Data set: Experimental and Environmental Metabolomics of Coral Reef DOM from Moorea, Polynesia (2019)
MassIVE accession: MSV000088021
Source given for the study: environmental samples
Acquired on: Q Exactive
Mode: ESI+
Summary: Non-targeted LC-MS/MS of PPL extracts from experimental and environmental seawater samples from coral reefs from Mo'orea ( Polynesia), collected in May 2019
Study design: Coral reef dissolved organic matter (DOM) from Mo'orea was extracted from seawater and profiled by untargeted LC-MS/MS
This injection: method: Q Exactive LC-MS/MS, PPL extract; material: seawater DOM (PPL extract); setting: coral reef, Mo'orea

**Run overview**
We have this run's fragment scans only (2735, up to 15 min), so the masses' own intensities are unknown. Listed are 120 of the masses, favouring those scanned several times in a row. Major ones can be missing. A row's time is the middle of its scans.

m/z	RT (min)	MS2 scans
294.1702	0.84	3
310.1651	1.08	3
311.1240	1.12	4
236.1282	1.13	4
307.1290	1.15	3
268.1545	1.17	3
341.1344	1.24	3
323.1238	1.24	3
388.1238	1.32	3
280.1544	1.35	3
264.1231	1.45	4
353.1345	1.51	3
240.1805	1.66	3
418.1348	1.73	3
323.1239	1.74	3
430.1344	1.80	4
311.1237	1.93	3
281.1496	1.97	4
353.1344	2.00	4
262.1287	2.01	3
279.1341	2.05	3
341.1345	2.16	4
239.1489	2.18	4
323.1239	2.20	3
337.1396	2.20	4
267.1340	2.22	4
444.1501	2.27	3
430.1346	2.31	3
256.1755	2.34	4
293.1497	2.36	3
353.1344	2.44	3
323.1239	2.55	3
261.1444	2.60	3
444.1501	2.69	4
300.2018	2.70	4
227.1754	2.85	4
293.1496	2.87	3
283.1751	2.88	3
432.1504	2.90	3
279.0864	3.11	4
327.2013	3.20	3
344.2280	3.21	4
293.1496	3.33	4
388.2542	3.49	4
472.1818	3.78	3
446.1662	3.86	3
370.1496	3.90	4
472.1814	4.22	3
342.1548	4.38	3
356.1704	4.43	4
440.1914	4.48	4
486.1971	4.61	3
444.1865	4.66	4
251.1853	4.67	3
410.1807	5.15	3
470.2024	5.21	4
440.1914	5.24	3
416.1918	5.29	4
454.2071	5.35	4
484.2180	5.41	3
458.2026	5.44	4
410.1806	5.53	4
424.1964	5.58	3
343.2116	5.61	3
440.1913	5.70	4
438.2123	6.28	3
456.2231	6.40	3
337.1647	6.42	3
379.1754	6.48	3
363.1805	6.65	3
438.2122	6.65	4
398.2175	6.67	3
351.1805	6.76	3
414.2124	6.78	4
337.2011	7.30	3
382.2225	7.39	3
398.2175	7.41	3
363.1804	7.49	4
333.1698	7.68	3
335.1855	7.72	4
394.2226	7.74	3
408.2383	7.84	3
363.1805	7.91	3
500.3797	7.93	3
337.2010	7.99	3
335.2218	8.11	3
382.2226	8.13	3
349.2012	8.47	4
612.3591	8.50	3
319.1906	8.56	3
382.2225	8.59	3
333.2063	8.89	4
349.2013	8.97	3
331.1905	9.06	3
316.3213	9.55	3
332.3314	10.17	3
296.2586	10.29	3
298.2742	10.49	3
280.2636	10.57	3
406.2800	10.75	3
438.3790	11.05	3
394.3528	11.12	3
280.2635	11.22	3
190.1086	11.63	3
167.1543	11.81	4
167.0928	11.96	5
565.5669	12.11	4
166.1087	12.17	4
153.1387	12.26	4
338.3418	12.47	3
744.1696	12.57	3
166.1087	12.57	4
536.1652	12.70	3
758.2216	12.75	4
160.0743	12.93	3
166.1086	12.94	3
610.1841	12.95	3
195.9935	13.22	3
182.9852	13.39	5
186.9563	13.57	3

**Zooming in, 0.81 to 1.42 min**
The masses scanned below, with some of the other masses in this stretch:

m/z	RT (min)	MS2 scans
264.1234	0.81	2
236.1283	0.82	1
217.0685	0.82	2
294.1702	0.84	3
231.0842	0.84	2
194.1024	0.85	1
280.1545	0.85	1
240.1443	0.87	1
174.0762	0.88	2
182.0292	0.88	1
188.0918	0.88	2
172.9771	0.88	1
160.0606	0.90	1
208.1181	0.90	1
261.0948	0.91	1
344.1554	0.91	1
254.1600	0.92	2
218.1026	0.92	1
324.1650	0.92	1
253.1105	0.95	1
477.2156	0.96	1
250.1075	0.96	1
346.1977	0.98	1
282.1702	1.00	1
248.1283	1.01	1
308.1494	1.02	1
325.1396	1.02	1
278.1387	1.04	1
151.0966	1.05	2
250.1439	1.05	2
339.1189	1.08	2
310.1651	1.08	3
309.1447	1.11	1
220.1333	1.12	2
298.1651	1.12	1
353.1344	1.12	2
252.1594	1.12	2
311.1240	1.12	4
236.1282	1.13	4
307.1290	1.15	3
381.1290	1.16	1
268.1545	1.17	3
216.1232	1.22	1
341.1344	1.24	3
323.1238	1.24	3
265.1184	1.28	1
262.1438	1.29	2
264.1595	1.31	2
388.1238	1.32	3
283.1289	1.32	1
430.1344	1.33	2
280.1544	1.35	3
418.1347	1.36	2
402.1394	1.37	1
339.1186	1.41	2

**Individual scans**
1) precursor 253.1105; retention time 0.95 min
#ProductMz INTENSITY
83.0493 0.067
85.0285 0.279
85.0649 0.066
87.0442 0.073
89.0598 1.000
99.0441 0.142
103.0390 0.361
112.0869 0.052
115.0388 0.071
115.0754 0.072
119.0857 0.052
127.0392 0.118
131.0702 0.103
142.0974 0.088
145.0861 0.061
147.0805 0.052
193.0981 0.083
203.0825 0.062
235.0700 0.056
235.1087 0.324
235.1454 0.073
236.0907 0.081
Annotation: Fragments with one fitting formula: 145.0861 C7H13O3+, 142.0974 C6H12N3O+, 131.0702 C6H11O3+, 119.0857 C9H11+, 115.0754 C6H11O2+, 112.0869 C5H10N3+, 103.0390 C4H7O3+, 89.0598 C4H9O2+, 87.0442 C4H7O2+, 85.0649 C5H9O+, 83.0493 C5H7O+. Often a marker: 89.0598 (polyethylene glycol unit); isomers are possible.

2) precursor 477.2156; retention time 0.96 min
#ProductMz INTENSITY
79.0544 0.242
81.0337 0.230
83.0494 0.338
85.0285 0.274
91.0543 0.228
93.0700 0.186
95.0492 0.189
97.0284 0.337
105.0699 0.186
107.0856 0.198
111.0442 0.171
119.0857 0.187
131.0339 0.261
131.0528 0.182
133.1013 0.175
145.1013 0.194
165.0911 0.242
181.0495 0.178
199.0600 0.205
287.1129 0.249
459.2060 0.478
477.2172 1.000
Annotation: Precursor loses H2O to 459.2060. Fragments with one fitting formula: 145.1013 C11H13+, 133.1013 C10H13+, 131.0339 C5H7O4+, 119.0857 C9H11+, 111.0442 C6H7O2+, 107.0856 C8H11+, 105.0699 C8H9+, 97.0284 C5H5O2+, 95.0492 C6H7O+, 93.0700 C7H9+, 91.0543 C7H7+, 85.0285 C4H5O2+, 83.0494 C5H7O+, 81.0337 C5H5O+, 79.0544 C6H7+. Often a marker: 91.0543 (benzyl or tropylium); isomers are possible. Formula candidates: C22H37O9S+ 0.34.

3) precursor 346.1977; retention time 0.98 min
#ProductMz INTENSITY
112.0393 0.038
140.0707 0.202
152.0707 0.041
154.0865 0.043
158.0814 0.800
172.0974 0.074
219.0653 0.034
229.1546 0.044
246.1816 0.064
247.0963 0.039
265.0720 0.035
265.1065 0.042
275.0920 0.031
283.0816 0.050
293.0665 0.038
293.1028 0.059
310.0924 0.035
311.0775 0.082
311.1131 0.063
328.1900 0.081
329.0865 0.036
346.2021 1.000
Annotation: Formula candidates: C15H28N3O6+ 0.65. The first would be C15H27N3O6 as [M+H]+. Assuming C15H28N3O6+: assigned product ions: 246.1816 C11H24N3O3+, 229.1546 C11H21N2O3+, 172.0974 C8H14NO3+, 158.0814 C7H12NO3+, 154.0865 C8H12NO2+, 152.0707 C8H10NO2+, 140.0707 C7H10NO2+, 112.0393 C5H6NO2+.

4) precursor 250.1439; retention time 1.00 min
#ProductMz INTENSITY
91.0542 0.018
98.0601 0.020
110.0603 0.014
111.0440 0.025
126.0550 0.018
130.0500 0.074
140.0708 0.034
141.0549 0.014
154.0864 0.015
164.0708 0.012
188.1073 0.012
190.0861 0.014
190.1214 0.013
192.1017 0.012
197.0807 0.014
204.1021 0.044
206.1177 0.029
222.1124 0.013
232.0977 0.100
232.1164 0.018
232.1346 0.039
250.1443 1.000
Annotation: Composition C14H20NO3+; not identified further.
Peak formulas, by exact mass: 250.1443 precursor | 222.1124 C12H16NO3+ (loss of C2H4) | 206.1177 C12H16NO2+ (loss of C2H4O) | 204.1021 C12H14NO2+ (loss of C2H6O) | 192.1017 C11H14NO2+ (loss of C3H6O) | 190.0861 C11H12NO2+ (loss of C3H8O) | 188.1073 C12H14NO+ (loss of C2H6O2) | 164.0708 C9H10NO2+ (loss of C5H10O) | 154.0864 C8H12NO2+ (loss of C6H8O) | 141.0549 C7H9O3+ (loss of C7H11N) | 140.0708 C7H10NO2+ (loss of C7H10O) | 130.0500 C5H8NO3+ (loss of C9H12) | 126.0550 C6H8NO2+ (loss of C8H12O) | 111.0440 C6H7O2+ (loss of C8H13NO) | 110.0603 C6H8NO+ (loss of C8H12O2) | 98.0601 C5H8NO+ (loss of C9H12O2) | 91.0542 C7H7+ (loss of C7H13NO3)

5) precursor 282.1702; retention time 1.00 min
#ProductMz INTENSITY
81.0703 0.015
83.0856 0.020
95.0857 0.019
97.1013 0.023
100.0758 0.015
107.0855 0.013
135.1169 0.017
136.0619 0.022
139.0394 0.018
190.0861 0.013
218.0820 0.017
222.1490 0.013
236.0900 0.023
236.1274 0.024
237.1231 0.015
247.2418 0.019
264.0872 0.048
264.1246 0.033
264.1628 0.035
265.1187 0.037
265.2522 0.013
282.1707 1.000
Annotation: Tentative composition C15H24NO4+.
Peak formulas, by exact mass: 282.1707 precursor | 236.1274 C13H18NO3+ (loss of C2H6O) | 222.1490 C13H20NO2+ (loss of C2H4O2) | 139.0394 C7H7O3+ (loss of C8H17NO) | 135.1169 C10H15+ (loss of C5H9NO4) | 107.0855 C8H11+ (loss of C7H13NO4) | 100.0758 C5H10NO+ (loss of C10H14O3) | 97.1013 C7H13+ (loss of C8H11NO4) | 95.0857 C7H11+ (loss of C8H13NO4) | 83.0856 C6H11+ (loss of C9H13NO4) | 81.0703 C6H9+

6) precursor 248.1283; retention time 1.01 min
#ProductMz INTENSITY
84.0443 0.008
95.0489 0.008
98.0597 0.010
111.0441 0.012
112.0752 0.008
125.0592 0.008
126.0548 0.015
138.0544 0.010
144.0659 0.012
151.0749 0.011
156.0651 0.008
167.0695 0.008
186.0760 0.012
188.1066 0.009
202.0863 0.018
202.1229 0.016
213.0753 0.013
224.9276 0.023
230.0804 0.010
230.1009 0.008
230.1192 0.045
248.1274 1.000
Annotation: Composition C14H18NO3+; not identified further.
Peak formulas, by exact mass: 248.1274 precursor | 202.1229 C13H16NO+ (loss of CH2O2) | 202.0863 C12H12NO2+ (loss of C2H6O) | 188.1066 C12H14NO+ (loss of C2H4O2) | 167.0695 C9H11O3+ (loss of C5H7N) | 156.0651 C7H10NO3+ (loss of C7H8) | 151.0749 C9H11O2+ (loss of C5H7NO) | 144.0659 C6H10NO3+ (loss of C8H8) | 138.0544 C7H8NO2+ (loss of C7H10O) | 126.0548 C6H8NO2+ (loss of C8H10O) | 125.0592 C7H9O2+ (loss of C7H9NO) | 112.0752 C6H10NO+ (loss of C8H8O2) | 111.0441 C6H7O2+ (loss of C8H11NO) | 98.0597 C5H8NO+ (loss of C9H10O2) | 95.0489 C6H7O+ (loss of C8H11NO2) | 84.0443 C4H6NO+ (loss of C10H12O2)

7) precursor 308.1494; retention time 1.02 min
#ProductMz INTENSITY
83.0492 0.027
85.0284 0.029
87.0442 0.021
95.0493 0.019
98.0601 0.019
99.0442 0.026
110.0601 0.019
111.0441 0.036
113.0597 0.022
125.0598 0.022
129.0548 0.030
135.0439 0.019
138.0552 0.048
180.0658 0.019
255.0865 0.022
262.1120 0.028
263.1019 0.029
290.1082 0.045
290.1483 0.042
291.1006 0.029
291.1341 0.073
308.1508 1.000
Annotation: Tentative composition C16H22NO5+. A better scan would help confirm this.
Peak formulas, by exact mass: 308.1508 precursor | 180.0658 C9H10NO3+ (loss of C7H12O2) | 138.0552 C7H8NO2+ (loss of C9H14O3) | 135.0439 C8H7O2+ (loss of C8H15NO3) | 129.0548 C6H9O3+ (loss of C10H13NO2) | 125.0598 C7H9O2+ (loss of C9H13NO3) | 113.0597 C6H9O2+ (loss of C10H13NO3) | 111.0441 C6H7O2+ (loss of C10H15NO3) | 110.0601 C6H8NO+ (loss of C10H14O4) | 99.0442 C5H7O2+ | 98.0601 C5H8NO+ | 95.0493 C6H7O+ | 87.0442 C4H7O2+ | 85.0284 C4H5O2+ | 83.0492 C5H7O+

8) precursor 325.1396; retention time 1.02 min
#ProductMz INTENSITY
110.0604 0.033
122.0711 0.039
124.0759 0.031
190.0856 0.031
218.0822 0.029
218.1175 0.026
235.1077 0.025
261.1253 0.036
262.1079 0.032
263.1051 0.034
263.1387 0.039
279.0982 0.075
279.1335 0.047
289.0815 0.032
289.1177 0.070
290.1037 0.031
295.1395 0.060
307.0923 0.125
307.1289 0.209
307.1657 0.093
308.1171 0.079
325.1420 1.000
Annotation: Precursor loses H2O to 307.1289, 2 H2O to 289.1177, CH2O2 to 279.1335, C2H6O to 279.0982. Fragments with one fitting formula: 124.0759 C7H10NO+, 122.0711 C6H8N3+, 110.0604 C6H8NO+.

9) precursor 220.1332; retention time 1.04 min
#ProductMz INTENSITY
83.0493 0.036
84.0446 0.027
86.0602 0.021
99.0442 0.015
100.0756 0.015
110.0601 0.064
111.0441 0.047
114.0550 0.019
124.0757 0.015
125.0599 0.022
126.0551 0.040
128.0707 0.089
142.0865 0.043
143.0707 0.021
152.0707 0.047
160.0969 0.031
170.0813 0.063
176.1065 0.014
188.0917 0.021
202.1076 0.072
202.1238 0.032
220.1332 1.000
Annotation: Ion C13H18NO2+, likely [M+H]+ of C13H17NO2; structure open.
Peak formulas, by exact mass: 220.1332 precursor | 202.1238 C13H16NO+ (loss of H2O) | 176.1065 C11H14NO+ (loss of C2H4O) | 152.0707 C8H10NO2+ (loss of C5H8) | 142.0865 C7H12NO2+ (loss of C6H6) | 128.0707 C6H10NO2+ (loss of C7H8) | 126.0551 C6H8NO2+ (loss of C7H10) | 125.0599 C7H9O2+ (loss of C6H9N) | 124.0757 C7H10NO+ (loss of C6H8O) | 114.0550 C5H8NO2+ (loss of C8H10) | 111.0441 C6H7O2+ (loss of C7H11N) | 110.0601 C6H8NO+ (loss of C7H10O) | 100.0756 C5H10NO+ (loss of C8H8O) | 99.0442 C5H7O2+ (loss of C8H11N) | 86.0602 C4H8NO+ (loss of C9H10O) | 84.0446 C4H6NO+ (loss of C9H12O) | 83.0493 C5H7O+ (loss of C8H11NO)

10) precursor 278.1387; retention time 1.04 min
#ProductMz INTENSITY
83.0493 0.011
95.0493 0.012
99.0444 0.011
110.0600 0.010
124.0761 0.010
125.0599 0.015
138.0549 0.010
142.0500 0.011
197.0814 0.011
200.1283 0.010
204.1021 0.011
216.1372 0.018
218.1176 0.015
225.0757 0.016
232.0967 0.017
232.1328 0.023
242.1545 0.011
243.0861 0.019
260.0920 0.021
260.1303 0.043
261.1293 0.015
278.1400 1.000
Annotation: Composition C15H20NO4+; not identified further.
Peak formulas, by exact mass: 278.1400 precursor | 232.1328 C14H18NO2+ (loss of CH2O2) | 232.0967 C13H14NO3+ (loss of C2H6O) | 218.1176 C13H16NO2+ (loss of C2H4O2) | 204.1021 C12H14NO2+ (loss of C3H6O2) | 197.0814 C10H13O4+ (loss of C5H7N) | 142.0500 C6H8NO3+ (loss of C9H12O) | 138.0549 C7H8NO2+ (loss of C8H12O2) | 125.0599 C7H9O2+ (loss of C8H11NO2) | 124.0761 C7H10NO+ (loss of C8H10O3) | 110.0600 C6H8NO+ (loss of C9H12O3) | 99.0444 C5H7O2+ (loss of C10H13NO2) | 95.0493 C6H7O+ (loss of C9H13NO3) | 83.0493 C5H7O+ (loss of C10H13NO3)

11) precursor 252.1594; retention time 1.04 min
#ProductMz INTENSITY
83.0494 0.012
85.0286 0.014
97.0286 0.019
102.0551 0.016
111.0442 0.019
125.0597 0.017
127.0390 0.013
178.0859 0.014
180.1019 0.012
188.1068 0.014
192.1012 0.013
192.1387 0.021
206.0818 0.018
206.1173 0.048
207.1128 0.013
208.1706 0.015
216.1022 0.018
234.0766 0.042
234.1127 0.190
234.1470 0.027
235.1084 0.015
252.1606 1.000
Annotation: Tentative composition C14H22NO3+.

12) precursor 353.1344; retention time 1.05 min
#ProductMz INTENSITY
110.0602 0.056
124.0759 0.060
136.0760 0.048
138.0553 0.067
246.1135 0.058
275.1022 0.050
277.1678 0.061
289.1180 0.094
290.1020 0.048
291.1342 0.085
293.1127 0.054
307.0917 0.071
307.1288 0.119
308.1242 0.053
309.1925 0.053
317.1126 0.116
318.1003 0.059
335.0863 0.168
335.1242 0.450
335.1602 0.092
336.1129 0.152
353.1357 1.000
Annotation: Tentative composition C16H21N2O7+.
Peak formulas, by exact mass: 353.1357 precursor | 335.1242 C16H19N2O6+ (loss of H2O) | 317.1126 C16H17N2O5+ (loss of 2 H2O) | 307.1288 C15H19N2O5+ (loss of CH2O2) | 307.0917 C14H15N2O6+ (loss of C2H6O) | 293.1127 C14H17N2O5+ (loss of C2H4O2) | 291.1342 C15H19N2O4+ (loss of CH2O3) | 290.1020 C15H16NO5+ (loss of CH5NO2) | 289.1180 C15H17N2O4+ (loss of CH2O2 + H2O) | 275.1022 C14H15N2O4+ (loss of C2H6O3) | 246.1135 C14H16NO3+ (loss of C2H5NO4) | 138.0553 C7H8NO2+ | 136.0760 C8H10NO+ | 124.0759 C7H10NO+ | 110.0602 C6H8NO+

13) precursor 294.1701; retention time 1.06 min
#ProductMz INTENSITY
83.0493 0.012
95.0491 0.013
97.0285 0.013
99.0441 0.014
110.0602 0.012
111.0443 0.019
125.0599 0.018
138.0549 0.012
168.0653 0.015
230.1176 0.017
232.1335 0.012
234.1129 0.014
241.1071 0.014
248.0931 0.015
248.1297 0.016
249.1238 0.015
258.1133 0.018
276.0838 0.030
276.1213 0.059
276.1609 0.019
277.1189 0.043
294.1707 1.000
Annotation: Tentative composition C16H24NO4+.
Peak formulas, by exact mass: 294.1707 precursor | 234.1129 C13H16NO3+ (loss of C3H8O) | 232.1335 C14H18NO2+ (loss of C2H6O2) | 230.1176 C14H16NO2+ | 168.0653 C8H10NO3+ (loss of C8H14O) | 138.0549 C7H8NO2+ (loss of C9H16O2) | 125.0599 C7H9O2+ (loss of C9H15NO2) | 111.0443 C6H7O2+ (loss of C10H17NO2) | 110.0602 C6H8NO+ (loss of C10H16O3) | 99.0441 C5H7O2+ (loss of C11H17NO2) | 97.0285 C5H5O2+ (loss of C11H19NO2) | 95.0491 C6H7O+ (loss of C10H17NO3) | 83.0493 C5H7O+

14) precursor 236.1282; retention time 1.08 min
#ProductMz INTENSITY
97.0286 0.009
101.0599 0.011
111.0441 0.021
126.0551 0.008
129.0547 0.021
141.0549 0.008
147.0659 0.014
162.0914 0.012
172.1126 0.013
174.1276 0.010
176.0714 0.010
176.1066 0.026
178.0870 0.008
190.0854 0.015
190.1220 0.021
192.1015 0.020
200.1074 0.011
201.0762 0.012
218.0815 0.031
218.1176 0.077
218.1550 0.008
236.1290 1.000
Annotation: Ion C13H18NO3+, likely [M+H]+ of C13H17NO3; structure open.
Peak formulas, by exact mass: 236.1290 precursor | 218.1176 C13H16NO2+ (loss of H2O) | 200.1074 C13H14NO+ (loss of 2 H2O) | 192.1015 C11H14NO2+ (loss of C2H4O) | 190.1220 C12H16NO+ (loss of CH2O2) | 178.0870 C10H12NO2+ (loss of C3H6O) | 176.1066 C11H14NO+ (loss of C2H4O2) | 176.0714 C10H10NO2+ (loss of C3H8O) | 174.1276 C12H16N+ (loss of CH2O3) | 172.1126 C12H14N+ (loss of CH2O2 + H2O) | 162.0914 C10H12NO+ (loss of C3H6O2) | 141.0549 C7H9O3+ (loss of C6H9N) | 129.0547 C6H9O3+ (loss of C7H9N) | 126.0551 C6H8NO2+ (loss of C7H10O) | 111.0441 C6H7O2+ (loss of C7H11NO) | 101.0599 C5H9O2+ (loss of C8H9NO) | 97.0286 C5H5O2+ (loss of C8H13NO)

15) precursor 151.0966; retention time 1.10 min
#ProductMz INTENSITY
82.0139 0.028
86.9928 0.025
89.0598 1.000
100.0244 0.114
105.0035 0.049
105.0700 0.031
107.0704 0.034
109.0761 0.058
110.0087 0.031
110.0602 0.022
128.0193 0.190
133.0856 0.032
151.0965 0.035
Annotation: Likely Triethylene glycol, OCCOCCOCCO (C6H14O4, [M+H]+).
Peak formulas, by exact mass: 151.0965 precursor | 89.0598 C4H9O2+ (*CCOCCO)
Ranked candidates for C6H14O4 [M+H]+: 0.80 Triethylene glycol, OCCOCCOCCO | 0.20 not listed

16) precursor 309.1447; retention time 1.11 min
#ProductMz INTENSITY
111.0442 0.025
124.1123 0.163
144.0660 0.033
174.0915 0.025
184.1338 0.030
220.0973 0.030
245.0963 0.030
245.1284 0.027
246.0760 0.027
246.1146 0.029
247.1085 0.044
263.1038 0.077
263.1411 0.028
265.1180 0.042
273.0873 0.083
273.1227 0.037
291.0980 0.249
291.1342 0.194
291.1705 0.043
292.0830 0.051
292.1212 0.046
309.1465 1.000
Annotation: Composition C15H21N2O5+; not identified further.
Peak formulas, by exact mass: 309.1465 precursor | 291.1342 C15H19N2O4+ (loss of H2O) | 273.1227 C15H17N2O3+ (loss of 2 H2O) | 265.1180 C13H17N2O4+ (loss of C2H4O) | 263.1038 C13H15N2O4+ (loss of C2H6O) | 247.1085 C13H15N2O3+ (loss of C2H6O2) | 246.0760 C13H12NO4+ | 245.1284 C14H17N2O2+ (loss of CH2O2 + H2O) | 220.0973 C12H14NO3+ (loss of C3H7NO2) | 184.1338 C10H18NO2+ (loss of C5H3NO3) | 174.0915 C11H12NO+ (loss of C4H9NO4) | 144.0660 C6H10NO3+ (loss of C9H11NO2) | 124.1123 C8H14N+ (loss of C7H7NO5) | 111.0442 C6H7O2+ (loss of C9H14N2O3)

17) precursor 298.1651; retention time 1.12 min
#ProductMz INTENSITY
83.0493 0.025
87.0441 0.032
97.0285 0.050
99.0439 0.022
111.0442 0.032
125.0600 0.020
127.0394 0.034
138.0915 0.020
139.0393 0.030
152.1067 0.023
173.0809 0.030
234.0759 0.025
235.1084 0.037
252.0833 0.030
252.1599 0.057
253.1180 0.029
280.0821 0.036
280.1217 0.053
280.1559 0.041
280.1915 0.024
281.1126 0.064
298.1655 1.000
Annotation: Tentative composition C15H24NO5+. Another ion of the same compound would help confirm this.
Peak formulas, by exact mass: 298.1655 precursor | 252.1599 C14H22NO3+ (loss of CH2O2) | 173.0809 C8H13O4+ (loss of C7H11NO) | 152.1067 C9H14NO+ (loss of C6H10O4) | 139.0393 C7H7O3+ (loss of C8H17NO2) | 138.0915 C8H12NO+ (loss of C7H12O4) | 127.0394 C6H7O3+ (loss of C9H17NO2) | 125.0600 C7H9O2+ (loss of C8H15NO3) | 111.0442 C6H7O2+ (loss of C9H17NO3) | 99.0439 C5H7O2+ (loss of C10H17NO3) | 97.0285 C5H5O2+ | 87.0441 C4H7O2+ | 83.0493 C5H7O+

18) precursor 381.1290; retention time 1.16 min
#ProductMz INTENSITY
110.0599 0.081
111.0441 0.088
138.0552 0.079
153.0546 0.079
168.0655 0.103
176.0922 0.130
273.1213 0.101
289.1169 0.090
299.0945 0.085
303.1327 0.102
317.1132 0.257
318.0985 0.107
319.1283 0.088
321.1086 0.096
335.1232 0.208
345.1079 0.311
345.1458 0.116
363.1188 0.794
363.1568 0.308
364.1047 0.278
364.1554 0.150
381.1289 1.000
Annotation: Tentative composition C17H21N2O8+. A better scan would help confirm this.
Peak formulas, by exact mass: 381.1289 precursor | 363.1188 C17H19N2O7+ (loss of H2O) | 345.1079 C17H17N2O6+ (loss of 2 H2O) | 335.1232 C16H19N2O6+ (loss of CH2O2) | 321.1086 C15H17N2O6+ (loss of C2H4O2) | 319.1283 C16H19N2O5+ (loss of CH2O3) | 318.0985 C16H16NO6+ (loss of CH5NO2) | 317.1132 C16H17N2O5+ (loss of CH2O2 + H2O) | 176.0922 C7H14NO4+ | 168.0655 C8H10NO3+ | 153.0546 C8H9O3+ | 138.0552 C7H8NO2+ | 111.0441 C6H7O2+ | 110.0599 C6H8NO+

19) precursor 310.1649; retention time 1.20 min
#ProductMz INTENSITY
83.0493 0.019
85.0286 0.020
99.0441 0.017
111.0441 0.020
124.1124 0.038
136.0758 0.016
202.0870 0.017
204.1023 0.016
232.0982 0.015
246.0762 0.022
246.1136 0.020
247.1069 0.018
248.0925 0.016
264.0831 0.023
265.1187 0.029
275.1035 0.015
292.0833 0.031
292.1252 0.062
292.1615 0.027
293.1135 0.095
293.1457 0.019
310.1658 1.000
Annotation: Tentative composition C16H24NO5+.

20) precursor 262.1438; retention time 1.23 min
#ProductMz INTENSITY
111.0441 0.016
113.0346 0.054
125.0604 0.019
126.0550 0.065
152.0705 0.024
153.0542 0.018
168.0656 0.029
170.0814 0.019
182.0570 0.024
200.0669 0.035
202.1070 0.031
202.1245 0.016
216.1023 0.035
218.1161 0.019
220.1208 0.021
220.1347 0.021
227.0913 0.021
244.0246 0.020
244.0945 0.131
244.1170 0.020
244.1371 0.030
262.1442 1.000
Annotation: Tentative composition C15H20NO3+. A better scan would help confirm this.

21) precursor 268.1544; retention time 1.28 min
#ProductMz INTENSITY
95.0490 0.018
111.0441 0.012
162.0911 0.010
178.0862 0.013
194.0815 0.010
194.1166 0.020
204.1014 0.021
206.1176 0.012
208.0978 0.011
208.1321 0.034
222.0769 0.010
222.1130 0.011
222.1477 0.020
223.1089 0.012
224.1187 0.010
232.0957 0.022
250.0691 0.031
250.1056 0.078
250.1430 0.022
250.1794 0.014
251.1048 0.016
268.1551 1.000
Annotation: Composition C14H22NO4+; not identified further.

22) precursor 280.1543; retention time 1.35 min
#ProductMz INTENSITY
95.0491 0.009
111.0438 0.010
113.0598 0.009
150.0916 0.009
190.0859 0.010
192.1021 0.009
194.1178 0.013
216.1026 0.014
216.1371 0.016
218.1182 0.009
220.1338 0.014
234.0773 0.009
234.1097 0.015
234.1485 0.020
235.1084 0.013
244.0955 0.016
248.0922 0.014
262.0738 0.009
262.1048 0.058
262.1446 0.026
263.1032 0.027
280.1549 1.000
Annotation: Composition C15H22NO4+; not identified further. A better scan would help confirm this.
Peak formulas, by exact mass: 280.1549 precursor | 262.1446 C15H20NO3+ (loss of H2O) | 234.1485 C14H20NO2+ (loss of CH2O2) | 220.1338 C13H18NO2+ (loss of C2H4O2) | 218.1182 C13H16NO2+ (loss of C2H6O2) | 216.1026 C13H14NO2+ | 194.1178 C11H16NO2+ (loss of C4H6O2) | 192.1021 C11H14NO2+ (loss of C4H8O2) | 190.0859 C11H12NO2+ (loss of C4H10O2) | 150.0916 C9H12NO+ (loss of C6H10O3) | 113.0598 C6H9O2+ (loss of C9H13NO2) | 111.0438 C6H7O2+ (loss of C9H15NO2) | 95.0491 C6H7O+ (loss of C9H15NO3)

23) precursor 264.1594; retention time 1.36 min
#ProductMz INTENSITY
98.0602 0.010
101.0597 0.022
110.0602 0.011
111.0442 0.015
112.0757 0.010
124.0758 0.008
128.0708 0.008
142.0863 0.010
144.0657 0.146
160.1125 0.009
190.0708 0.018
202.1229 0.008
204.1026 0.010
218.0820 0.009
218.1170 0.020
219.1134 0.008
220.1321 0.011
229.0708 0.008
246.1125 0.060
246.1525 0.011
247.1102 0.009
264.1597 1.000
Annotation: Tentative composition C15H22NO3+.
Peak formulas, by exact mass: 264.1597 precursor | 218.1170 C13H16NO2+ (loss of C2H6O) | 204.1026 C12H14NO2+ (loss of C3H8O) | 202.1229 C13H16NO+ (loss of C2H6O2) | 160.1125 C11H14N+ (loss of C4H8O3) | 144.0657 C6H10NO3+ (loss of C9H12) | 142.0863 C7H12NO2+ (loss of C8H10O) | 128.0708 C6H10NO2+ (loss of C9H12O) | 124.0758 C7H10NO+ (loss of C8H12O2) | 112.0757 C6H10NO+ (loss of C9H12O2) | 111.0442 C6H7O2+ (loss of C9H15NO) | 110.0602 C6H8NO+ (loss of C9H14O2) | 101.0597 C5H9O2+ (loss of C10H13NO) | 98.0602 C5H8NO+ (loss of C10H14O2)

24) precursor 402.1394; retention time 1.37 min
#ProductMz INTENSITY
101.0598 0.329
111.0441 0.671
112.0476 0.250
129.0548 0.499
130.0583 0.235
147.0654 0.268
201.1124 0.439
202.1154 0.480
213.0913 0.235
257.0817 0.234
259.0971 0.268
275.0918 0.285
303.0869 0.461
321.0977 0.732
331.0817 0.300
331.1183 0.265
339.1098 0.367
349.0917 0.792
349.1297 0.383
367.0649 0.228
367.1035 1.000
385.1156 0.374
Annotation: Ion C17H24NO10+, likely [M+NH4]+ of C17H20O10; structure open.
Peak formulas, by exact mass: 367.1035 C17H19O9+ (loss of H2O + NH3) | 349.0917 C17H17O8+ (loss of 2 H2O + NH3) | 331.0817 C17H15O7+ | 321.0977 C16H17O7+ | 303.0869 C16H15O6+ | 275.0918 C15H15O5+ | 259.0971 C15H15O4+ | 257.0817 C15H13O4+ | 213.0913 C14H13O2+ | 201.1124 C10H17O4+ | 147.0654 C6H11O4+ | 129.0548 C6H9O3+ | 111.0441 C6H7O2+ | 101.0598 C5H9O2+

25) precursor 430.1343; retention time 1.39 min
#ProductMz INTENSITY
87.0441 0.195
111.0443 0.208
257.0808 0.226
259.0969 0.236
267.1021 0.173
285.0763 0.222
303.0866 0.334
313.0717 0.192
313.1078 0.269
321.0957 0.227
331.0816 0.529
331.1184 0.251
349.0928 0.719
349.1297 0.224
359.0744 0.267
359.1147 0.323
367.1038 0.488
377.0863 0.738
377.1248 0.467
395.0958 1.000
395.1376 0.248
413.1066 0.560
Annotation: Ion C18H24NO11+, likely [M+NH4]+ of C18H20O11; structure open.
Peak formulas, by exact mass: 377.0863 C18H17O9+ (loss of 2 H2O + NH3) | 367.1038 C17H19O9+ (loss of CH5NO2) | 349.0928 C17H17O8+ | 331.0816 C17H15O7+ | 313.0717 C17H13O6+ | 303.0866 C16H15O6+ | 285.0763 C16H13O5+ | 267.1021 C17H15O3+ | 259.0969 C15H15O4+ (loss of C3H9NO7) | 257.0808 C15H13O4+ | 111.0443 C6H7O2+ | 87.0441 C4H7O2+

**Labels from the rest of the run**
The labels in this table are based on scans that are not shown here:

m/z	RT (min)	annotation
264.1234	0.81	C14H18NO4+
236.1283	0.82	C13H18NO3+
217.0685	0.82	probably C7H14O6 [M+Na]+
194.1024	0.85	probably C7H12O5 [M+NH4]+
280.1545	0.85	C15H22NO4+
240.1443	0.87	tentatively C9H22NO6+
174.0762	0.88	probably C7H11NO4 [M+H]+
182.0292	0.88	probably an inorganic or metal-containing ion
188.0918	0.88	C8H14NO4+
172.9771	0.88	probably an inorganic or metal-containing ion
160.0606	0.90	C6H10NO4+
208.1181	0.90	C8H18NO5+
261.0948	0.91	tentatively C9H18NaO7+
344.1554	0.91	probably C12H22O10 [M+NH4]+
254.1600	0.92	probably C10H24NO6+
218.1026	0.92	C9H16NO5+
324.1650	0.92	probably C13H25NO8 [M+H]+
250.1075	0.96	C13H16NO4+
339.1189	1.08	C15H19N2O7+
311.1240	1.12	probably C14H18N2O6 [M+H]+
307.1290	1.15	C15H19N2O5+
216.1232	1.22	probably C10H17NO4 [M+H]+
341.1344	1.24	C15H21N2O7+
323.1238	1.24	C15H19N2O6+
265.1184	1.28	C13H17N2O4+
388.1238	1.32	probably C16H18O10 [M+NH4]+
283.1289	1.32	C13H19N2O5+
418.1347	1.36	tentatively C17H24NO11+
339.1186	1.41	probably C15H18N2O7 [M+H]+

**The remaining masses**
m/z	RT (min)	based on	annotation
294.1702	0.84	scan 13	tentatively C16H24NO4+
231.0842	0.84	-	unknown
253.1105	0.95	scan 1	unknown
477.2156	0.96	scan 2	unknown
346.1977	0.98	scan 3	unknown
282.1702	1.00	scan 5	tentatively C15H24NO4+
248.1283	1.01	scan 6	C14H18NO3+
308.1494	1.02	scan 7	tentatively C16H22NO5+
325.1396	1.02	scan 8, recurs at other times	unknown (perhaps background, or a peak's tail)
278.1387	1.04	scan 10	C15H20NO4+
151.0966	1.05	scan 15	likely Triethylene glycol, C6H14O4 [M+H]+, usually a lab contaminant
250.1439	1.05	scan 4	C14H20NO3+
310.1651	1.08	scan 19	tentatively C16H24NO5+
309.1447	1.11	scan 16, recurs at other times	C15H21N2O5+ (perhaps background, or a peak's tail)
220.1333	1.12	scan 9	probably C13H17NO2 [M+H]+
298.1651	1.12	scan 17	tentatively C15H24NO5+
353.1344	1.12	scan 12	tentatively C16H21N2O7+
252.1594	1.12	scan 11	tentatively C14H22NO3+
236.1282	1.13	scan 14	probably C13H17NO3 [M+H]+
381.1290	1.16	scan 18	tentatively C17H21N2O8+
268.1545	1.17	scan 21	probably C14H22NO4+
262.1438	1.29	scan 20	tentatively C15H20NO3+
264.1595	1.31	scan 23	tentatively C15H22NO3+
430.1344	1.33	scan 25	probably C18H20O11 [M+NH4]+
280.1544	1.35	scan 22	probably C15H22NO4+
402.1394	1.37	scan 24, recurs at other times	probably C17H20O10 [M+NH4]+ (perhaps background, or a peak's tail)